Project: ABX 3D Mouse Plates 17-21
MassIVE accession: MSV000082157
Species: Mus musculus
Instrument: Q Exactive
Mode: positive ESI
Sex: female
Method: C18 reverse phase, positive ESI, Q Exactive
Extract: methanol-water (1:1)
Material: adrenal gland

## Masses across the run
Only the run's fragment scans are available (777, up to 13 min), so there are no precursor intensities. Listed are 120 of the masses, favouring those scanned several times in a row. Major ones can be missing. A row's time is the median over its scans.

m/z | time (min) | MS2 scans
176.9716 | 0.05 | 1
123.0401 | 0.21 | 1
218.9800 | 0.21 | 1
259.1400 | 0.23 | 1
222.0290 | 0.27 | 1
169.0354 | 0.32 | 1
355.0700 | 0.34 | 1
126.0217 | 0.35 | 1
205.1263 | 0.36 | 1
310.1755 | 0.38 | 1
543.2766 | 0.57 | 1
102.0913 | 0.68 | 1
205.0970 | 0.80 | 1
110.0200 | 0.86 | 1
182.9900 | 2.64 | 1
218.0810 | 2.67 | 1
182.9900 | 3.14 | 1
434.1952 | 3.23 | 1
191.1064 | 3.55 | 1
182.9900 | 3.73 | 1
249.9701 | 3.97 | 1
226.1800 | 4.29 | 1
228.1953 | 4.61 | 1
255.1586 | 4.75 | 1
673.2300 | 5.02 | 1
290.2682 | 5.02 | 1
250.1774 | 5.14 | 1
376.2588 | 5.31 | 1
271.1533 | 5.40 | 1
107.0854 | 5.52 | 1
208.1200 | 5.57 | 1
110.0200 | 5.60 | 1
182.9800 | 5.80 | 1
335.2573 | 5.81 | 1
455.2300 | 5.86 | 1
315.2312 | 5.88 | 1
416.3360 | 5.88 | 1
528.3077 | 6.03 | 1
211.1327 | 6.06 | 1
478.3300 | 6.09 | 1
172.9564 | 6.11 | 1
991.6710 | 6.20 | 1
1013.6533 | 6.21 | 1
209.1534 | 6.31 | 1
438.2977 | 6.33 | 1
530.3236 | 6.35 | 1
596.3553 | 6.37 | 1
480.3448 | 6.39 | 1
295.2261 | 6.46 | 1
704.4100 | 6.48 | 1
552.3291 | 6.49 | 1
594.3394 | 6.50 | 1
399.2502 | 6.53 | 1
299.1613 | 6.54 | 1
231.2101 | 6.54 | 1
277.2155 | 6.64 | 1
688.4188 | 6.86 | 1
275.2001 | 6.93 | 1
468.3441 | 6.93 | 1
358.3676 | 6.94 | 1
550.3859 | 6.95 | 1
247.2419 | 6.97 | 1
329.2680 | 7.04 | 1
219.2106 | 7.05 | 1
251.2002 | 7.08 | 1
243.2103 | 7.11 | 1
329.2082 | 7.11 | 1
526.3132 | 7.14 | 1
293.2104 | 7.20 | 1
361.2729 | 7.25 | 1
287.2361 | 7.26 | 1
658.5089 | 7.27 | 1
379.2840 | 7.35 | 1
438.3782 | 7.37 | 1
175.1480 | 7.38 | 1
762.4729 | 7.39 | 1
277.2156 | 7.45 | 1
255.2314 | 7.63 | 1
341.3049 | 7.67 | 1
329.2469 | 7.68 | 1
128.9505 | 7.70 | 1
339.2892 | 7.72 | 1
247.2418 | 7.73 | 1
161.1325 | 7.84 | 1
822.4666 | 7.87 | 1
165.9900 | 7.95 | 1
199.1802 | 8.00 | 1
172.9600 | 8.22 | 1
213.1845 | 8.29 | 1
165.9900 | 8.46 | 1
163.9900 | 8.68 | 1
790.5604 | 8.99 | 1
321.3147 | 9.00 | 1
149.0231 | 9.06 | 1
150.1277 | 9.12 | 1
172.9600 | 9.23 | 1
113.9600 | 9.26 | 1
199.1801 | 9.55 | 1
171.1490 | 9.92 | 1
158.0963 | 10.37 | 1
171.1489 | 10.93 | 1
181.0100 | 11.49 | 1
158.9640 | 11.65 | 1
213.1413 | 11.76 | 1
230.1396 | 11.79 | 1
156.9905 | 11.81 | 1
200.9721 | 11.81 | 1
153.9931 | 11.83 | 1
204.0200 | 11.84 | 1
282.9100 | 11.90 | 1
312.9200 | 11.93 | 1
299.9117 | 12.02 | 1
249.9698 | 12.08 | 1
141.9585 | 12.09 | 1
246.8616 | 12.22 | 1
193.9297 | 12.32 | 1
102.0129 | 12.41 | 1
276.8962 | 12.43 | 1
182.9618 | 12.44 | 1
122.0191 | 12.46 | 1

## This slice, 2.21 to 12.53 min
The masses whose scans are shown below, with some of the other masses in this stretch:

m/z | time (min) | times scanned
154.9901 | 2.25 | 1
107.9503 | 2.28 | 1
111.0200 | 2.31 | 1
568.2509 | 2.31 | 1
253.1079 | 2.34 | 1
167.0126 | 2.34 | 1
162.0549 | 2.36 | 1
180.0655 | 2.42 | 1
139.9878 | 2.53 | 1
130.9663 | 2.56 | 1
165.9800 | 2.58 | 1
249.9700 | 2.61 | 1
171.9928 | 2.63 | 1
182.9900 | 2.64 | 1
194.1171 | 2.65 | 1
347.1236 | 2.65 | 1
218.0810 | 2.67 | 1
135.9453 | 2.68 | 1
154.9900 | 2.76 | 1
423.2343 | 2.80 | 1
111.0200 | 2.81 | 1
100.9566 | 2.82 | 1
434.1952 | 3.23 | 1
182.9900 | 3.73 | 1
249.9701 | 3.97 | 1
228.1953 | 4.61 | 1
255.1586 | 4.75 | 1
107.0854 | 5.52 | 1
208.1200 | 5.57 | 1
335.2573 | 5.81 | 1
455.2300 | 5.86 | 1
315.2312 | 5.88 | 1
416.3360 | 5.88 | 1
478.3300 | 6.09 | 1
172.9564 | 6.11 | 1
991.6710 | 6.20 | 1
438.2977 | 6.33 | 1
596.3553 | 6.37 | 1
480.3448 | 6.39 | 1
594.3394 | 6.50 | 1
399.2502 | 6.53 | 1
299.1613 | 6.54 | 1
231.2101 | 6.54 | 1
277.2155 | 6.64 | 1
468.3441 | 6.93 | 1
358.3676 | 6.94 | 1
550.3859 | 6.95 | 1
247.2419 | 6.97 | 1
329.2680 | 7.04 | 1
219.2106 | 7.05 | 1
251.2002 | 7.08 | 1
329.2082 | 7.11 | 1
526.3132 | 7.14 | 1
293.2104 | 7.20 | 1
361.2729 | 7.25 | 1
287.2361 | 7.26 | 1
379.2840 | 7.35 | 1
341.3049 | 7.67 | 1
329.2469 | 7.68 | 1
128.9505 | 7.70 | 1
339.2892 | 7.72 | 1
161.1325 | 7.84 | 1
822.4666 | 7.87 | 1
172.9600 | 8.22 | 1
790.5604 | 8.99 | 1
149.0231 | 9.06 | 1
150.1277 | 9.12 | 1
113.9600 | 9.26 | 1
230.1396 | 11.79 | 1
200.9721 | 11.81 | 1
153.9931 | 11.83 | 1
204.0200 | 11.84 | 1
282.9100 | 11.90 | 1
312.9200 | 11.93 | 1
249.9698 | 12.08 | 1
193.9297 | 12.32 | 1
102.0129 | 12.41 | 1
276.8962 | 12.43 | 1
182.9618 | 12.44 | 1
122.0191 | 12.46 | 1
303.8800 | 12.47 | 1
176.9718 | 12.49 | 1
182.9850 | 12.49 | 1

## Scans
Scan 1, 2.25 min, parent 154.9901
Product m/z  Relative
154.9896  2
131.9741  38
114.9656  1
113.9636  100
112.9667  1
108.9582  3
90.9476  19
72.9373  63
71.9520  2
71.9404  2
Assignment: Reads as inorganic or metal-containing ion.

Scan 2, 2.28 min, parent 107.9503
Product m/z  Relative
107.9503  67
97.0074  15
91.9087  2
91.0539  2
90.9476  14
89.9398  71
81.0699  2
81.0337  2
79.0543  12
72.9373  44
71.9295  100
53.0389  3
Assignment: Reads as inorganic or metal-containing ion.

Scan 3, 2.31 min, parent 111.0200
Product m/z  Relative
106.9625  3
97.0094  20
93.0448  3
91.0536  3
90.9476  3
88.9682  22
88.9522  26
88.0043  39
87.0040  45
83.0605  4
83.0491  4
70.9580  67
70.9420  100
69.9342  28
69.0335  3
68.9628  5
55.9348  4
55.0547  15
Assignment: Reads as inorganic or metal-containing ion. This scan alone may not settle the call.

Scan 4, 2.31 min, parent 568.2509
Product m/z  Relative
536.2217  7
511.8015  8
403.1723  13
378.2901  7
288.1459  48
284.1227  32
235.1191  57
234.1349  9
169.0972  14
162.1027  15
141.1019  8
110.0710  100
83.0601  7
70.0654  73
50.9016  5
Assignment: Likely formula C27H33N7O7 ([M+H]+, ion C27H34N7O7+).
Candidates for C27H33N7O7 [M+H]+, with the chance of each: 19% CC1NC(=O)C2CCCN2C(=O)C(Cc2cnc[nH]2)NC(=O)C(Cc2ccccc2)NC(=O)C(CC(=O)O)NC1=O (in silico); 81% none of these
Peak assignments: 70.0654: C4H8N+; 83.0601: C4H7N2+; 110.0710: C5H8N3+; 141.1019: C7H13N2O+; 162.1027: C9H12N3+; 169.0972: C8H13N2O2+; 234.1349: C11H16N5O+; 235.1191: C11H15N4O2+; 284.1227: C10H16N6O4+•; 288.1459: C14H18N5O2+; 403.1723: C18H23N6O5+

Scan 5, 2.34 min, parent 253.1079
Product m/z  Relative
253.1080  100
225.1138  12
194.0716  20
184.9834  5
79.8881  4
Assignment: Tentative composition C14H13N4O+. This scan alone may not settle the call.
Peak assignments: 194.0716: C12H8N3+; 225.1138: C13H13N4+; 253.1080: precursor

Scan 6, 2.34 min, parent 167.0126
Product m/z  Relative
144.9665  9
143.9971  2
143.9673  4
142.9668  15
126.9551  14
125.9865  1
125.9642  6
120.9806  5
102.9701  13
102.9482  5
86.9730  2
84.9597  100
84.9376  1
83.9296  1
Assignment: Reads as inorganic or metal-containing ion.

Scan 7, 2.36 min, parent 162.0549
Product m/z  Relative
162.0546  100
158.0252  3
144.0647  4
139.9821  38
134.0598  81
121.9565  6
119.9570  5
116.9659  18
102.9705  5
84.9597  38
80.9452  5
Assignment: Tentative composition C9H8NO2+.

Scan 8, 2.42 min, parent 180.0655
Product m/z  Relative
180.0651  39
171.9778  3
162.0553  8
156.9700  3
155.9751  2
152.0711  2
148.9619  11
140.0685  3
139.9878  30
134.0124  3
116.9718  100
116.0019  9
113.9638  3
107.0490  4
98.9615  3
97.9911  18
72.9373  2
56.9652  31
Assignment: Ion formula C9H10NO3+; adduct and structure open. This scan alone may not settle the call. Much of the strong signal is not assigned to this ion.

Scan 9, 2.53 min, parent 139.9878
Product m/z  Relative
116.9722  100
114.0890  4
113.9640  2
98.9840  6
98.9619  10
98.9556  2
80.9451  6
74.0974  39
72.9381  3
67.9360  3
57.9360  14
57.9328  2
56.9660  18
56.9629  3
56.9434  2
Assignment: Reads as inorganic or metal-containing ion.

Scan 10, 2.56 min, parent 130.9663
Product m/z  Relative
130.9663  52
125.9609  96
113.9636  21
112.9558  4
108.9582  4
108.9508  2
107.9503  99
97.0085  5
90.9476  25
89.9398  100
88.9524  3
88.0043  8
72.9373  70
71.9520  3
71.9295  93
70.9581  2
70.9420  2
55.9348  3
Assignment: Reads as inorganic or metal-containing ion.

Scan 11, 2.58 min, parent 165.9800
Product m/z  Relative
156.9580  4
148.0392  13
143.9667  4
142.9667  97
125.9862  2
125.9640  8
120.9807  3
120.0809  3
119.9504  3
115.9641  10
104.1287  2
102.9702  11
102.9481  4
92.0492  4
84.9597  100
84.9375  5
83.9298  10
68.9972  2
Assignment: Reads as inorganic or metal-containing ion.

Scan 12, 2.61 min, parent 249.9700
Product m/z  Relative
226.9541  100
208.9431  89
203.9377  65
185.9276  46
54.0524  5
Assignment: Reads as inorganic or metal-containing ion.

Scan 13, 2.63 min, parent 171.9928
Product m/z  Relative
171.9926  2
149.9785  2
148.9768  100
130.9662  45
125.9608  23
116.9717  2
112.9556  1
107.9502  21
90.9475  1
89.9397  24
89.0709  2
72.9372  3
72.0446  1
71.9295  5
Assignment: Reads as inorganic or metal-containing ion.

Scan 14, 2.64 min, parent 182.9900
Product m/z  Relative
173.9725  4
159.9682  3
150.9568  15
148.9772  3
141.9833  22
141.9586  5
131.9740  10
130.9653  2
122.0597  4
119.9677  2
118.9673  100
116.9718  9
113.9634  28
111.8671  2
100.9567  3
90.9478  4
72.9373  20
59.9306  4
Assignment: Reads as inorganic or metal-containing ion.

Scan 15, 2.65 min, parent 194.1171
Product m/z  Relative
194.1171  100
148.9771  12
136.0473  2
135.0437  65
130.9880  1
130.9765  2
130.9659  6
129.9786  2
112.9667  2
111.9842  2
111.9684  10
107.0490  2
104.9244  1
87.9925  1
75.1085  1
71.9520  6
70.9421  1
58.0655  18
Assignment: [M]+ of C11H16NO2; best candidate, uncertain: (4-carboxyphenyl)methyl-trimethylazanium, C[N+](C)(C)Cc1ccc(C(=O)O)cc1.
Candidates for C11H16NO2 [M]+, with the chance of each: 53% (4-carboxyphenyl)methyl-trimethylazanium, C[N+](C)(C)Cc1ccc(C(=O)O)cc1; 47% none of these
Peak assignments: 58.0655: C3H8N+; 135.0437: C8H7O2+; 194.1171: precursor

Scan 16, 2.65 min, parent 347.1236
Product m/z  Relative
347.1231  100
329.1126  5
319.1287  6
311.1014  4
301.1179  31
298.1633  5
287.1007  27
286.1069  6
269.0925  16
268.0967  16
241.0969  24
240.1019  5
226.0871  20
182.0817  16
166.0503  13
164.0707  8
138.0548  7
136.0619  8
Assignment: Likely formula C17H18N2O6 ([M+H]+, ion C17H19N2O6+).
Peak assignments: 138.0548: C7H8NO2+; 164.0707: C9H10NO2+; 166.0503: C8H8NO3+; 182.0817: C9H12NO3+; 240.1019: C15H14NO2+; 241.0969: C14H13N2O2+; 268.0967: C16H14NO3+; 269.0925: C15H13N2O3+; 286.1069: C16H16NO4+; 301.1179: C16H17N2O4+; 311.1014: C17H15N2O4+; 319.1287: C16H19N2O5+; 329.1126: C17H17N2O5+; 347.1231: precursor

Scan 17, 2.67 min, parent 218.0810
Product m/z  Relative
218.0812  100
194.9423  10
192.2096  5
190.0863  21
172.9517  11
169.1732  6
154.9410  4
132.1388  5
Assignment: Tentative composition C12H12NO3+.

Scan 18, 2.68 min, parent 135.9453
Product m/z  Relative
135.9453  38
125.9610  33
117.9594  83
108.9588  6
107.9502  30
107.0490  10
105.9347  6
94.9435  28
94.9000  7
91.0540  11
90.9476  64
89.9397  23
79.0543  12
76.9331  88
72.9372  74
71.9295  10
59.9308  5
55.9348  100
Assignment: Reads as inorganic or metal-containing ion.

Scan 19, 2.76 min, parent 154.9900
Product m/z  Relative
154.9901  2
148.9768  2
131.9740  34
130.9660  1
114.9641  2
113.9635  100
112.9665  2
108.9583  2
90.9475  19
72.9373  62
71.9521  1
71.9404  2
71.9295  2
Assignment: Reads as inorganic or metal-containing ion.

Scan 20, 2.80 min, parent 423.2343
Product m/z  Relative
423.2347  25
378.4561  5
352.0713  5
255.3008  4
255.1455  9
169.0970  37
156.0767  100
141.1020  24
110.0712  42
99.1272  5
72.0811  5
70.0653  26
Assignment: Likely formula C19H30N6O5 ([M+H]+, ion C19H31N6O5+).
Candidates for C19H30N6O5 [M+H]+, with the chance of each: 13% CC(NC(=O)C1CCCN1)C(=O)NC(C(=O)NC(Cc1cnc[nH]1)C(=O)O)C(C)C (in silico); 8% CC(N)C(=O)N1CCCC1C(=O)NC(C(=O)NC(Cc1cnc[nH]1)C(=O)O)C(C)C (in silico); 79% none of these
Peak assignments: 70.0653: C4H8N+; 72.0811: C4H10N+; 110.0712: C5H8N3+; 141.1020: C7H13N2O+; 156.0767: C6H10N3O2+; 169.0970: C8H13N2O2+; 255.1455: C11H19N4O3+; 423.2347: precursor

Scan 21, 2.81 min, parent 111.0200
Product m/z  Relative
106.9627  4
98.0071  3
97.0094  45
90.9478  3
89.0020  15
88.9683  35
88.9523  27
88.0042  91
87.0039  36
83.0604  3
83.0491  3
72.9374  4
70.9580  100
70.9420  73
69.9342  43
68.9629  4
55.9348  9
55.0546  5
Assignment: Reads as inorganic or metal-containing ion. This scan alone may not settle the call.

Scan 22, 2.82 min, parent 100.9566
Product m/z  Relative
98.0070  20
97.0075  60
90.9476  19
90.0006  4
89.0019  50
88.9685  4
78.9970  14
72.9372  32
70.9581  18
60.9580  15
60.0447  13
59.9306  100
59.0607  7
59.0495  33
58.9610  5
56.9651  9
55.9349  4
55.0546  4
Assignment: No formula scored well. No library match.

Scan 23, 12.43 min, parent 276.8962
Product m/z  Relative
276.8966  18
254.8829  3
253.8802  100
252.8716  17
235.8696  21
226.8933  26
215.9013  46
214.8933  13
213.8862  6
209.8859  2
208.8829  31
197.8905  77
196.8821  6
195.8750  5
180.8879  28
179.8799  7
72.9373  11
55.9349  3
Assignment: Reads as inorganic or metal-containing ion.

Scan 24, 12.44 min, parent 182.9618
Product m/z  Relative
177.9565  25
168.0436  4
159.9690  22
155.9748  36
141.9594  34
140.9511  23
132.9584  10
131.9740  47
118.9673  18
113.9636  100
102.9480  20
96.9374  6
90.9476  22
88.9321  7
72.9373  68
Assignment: Reads as inorganic or metal-containing ion.

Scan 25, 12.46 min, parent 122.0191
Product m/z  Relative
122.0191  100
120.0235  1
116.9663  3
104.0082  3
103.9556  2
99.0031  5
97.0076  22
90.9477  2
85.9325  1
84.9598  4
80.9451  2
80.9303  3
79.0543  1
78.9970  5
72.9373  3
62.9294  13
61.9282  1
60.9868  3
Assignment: Reads as inorganic or metal-containing ion. This scan alone may not settle the call.

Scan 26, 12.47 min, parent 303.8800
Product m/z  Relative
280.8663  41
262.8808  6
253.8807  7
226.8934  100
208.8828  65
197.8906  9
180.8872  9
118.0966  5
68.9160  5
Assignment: Reads as inorganic or metal-containing ion.

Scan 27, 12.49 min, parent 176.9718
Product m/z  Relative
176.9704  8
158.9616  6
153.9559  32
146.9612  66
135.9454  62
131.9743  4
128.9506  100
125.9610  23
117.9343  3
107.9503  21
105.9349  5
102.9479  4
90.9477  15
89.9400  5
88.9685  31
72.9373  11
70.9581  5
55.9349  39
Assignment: Reads as inorganic or metal-containing ion.

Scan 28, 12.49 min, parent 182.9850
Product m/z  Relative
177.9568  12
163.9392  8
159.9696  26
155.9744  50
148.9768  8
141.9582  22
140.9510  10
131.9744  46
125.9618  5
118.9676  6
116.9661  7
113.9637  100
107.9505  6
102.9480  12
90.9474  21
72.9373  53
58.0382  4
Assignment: Reads as inorganic or metal-containing ion.

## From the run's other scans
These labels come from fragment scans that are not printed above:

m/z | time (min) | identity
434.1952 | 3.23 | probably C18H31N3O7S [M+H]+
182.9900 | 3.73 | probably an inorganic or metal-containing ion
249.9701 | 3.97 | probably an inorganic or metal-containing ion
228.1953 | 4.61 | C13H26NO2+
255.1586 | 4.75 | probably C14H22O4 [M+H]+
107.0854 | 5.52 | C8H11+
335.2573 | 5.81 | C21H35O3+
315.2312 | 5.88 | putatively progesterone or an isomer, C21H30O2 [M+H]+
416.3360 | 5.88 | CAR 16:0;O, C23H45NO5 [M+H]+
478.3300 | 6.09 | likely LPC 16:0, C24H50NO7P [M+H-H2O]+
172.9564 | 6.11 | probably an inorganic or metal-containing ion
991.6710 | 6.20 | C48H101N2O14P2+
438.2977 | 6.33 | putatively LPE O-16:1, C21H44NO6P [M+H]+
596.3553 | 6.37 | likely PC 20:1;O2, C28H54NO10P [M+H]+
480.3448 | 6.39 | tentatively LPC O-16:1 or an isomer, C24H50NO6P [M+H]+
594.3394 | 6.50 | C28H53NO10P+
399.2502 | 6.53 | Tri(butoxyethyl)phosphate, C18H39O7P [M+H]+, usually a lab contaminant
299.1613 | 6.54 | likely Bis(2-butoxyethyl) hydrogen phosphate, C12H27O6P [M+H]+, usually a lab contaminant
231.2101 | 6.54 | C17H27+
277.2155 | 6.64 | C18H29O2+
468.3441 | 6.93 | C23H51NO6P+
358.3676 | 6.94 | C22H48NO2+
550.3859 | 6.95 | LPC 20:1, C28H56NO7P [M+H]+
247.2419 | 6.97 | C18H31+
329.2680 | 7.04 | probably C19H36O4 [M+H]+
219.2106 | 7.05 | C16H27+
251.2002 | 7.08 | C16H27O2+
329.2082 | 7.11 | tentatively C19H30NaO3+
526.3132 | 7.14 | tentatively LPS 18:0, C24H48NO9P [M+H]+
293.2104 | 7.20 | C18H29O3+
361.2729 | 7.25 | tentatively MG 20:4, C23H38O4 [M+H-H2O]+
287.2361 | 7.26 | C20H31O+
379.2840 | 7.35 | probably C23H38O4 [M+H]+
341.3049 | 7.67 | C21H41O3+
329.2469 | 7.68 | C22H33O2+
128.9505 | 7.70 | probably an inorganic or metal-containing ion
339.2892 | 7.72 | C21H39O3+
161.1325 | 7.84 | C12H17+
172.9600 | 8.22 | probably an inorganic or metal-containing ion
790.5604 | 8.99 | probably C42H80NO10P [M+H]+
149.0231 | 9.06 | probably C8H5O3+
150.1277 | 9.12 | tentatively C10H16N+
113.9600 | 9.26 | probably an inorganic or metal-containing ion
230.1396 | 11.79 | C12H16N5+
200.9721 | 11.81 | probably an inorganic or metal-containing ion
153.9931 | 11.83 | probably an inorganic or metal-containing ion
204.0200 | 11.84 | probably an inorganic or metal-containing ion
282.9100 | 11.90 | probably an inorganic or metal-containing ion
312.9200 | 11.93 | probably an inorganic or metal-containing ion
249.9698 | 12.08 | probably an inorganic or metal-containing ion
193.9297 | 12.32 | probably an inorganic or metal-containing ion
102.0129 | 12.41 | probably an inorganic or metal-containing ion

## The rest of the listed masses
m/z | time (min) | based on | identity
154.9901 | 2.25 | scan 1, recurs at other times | probably an inorganic or metal-containing ion (perhaps background, or a peak's tail)
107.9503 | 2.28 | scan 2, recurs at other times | probably an inorganic or metal-containing ion (perhaps background, or a peak's tail)
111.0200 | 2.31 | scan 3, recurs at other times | probably an inorganic or metal-containing ion (perhaps background, or a peak's tail)
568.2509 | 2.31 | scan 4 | probably C27H33N7O7 [M+H]+
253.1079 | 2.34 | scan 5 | tentatively C14H13N4O+
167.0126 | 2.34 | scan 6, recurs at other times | probably an inorganic or metal-containing ion (perhaps background, or a peak's tail)
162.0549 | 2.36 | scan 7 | tentatively C9H8NO2+
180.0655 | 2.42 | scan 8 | probably C9H10NO3+ (the spectrum may be mixed)
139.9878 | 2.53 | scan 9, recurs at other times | probably an inorganic or metal-containing ion (perhaps background, or a peak's tail)
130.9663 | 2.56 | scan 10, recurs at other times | probably an inorganic or metal-containing ion (perhaps background, or a peak's tail)
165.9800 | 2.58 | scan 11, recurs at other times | probably an inorganic or metal-containing ion (perhaps background, or a peak's tail)
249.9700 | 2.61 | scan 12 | probably an inorganic or metal-containing ion
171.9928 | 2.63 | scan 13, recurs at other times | probably an inorganic or metal-containing ion (perhaps background, or a peak's tail)
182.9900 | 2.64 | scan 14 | probably an inorganic or metal-containing ion
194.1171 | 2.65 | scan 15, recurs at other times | tentatively (4-carboxyphenyl)methyl-trimethylazanium, C11H16NO2 [M]+, usually a lab contaminant (perhaps background, or a peak's tail)
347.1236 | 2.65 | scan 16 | probably C17H18N2O6 [M+H]+
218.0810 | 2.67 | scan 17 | tentatively C12H12NO3+
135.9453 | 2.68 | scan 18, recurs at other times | probably an inorganic or metal-containing ion (perhaps background, or a peak's tail)
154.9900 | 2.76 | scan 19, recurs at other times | probably an inorganic or metal-containing ion (perhaps background, or a peak's tail)
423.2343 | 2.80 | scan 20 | probably C19H30N6O5 [M+H]+
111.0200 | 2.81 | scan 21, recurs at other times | probably an inorganic or metal-containing ion (perhaps background, or a peak's tail)
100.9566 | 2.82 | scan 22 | unassigned
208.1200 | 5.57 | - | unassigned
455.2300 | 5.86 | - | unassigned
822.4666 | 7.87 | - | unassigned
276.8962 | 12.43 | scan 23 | probably an inorganic or metal-containing ion
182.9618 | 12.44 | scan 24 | probably an inorganic or metal-containing ion
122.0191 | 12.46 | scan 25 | probably an inorganic or metal-containing ion
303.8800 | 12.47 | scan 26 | probably an inorganic or metal-containing ion
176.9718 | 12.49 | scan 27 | probably an inorganic or metal-containing ion
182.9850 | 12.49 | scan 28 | probably an inorganic or metal-containing ion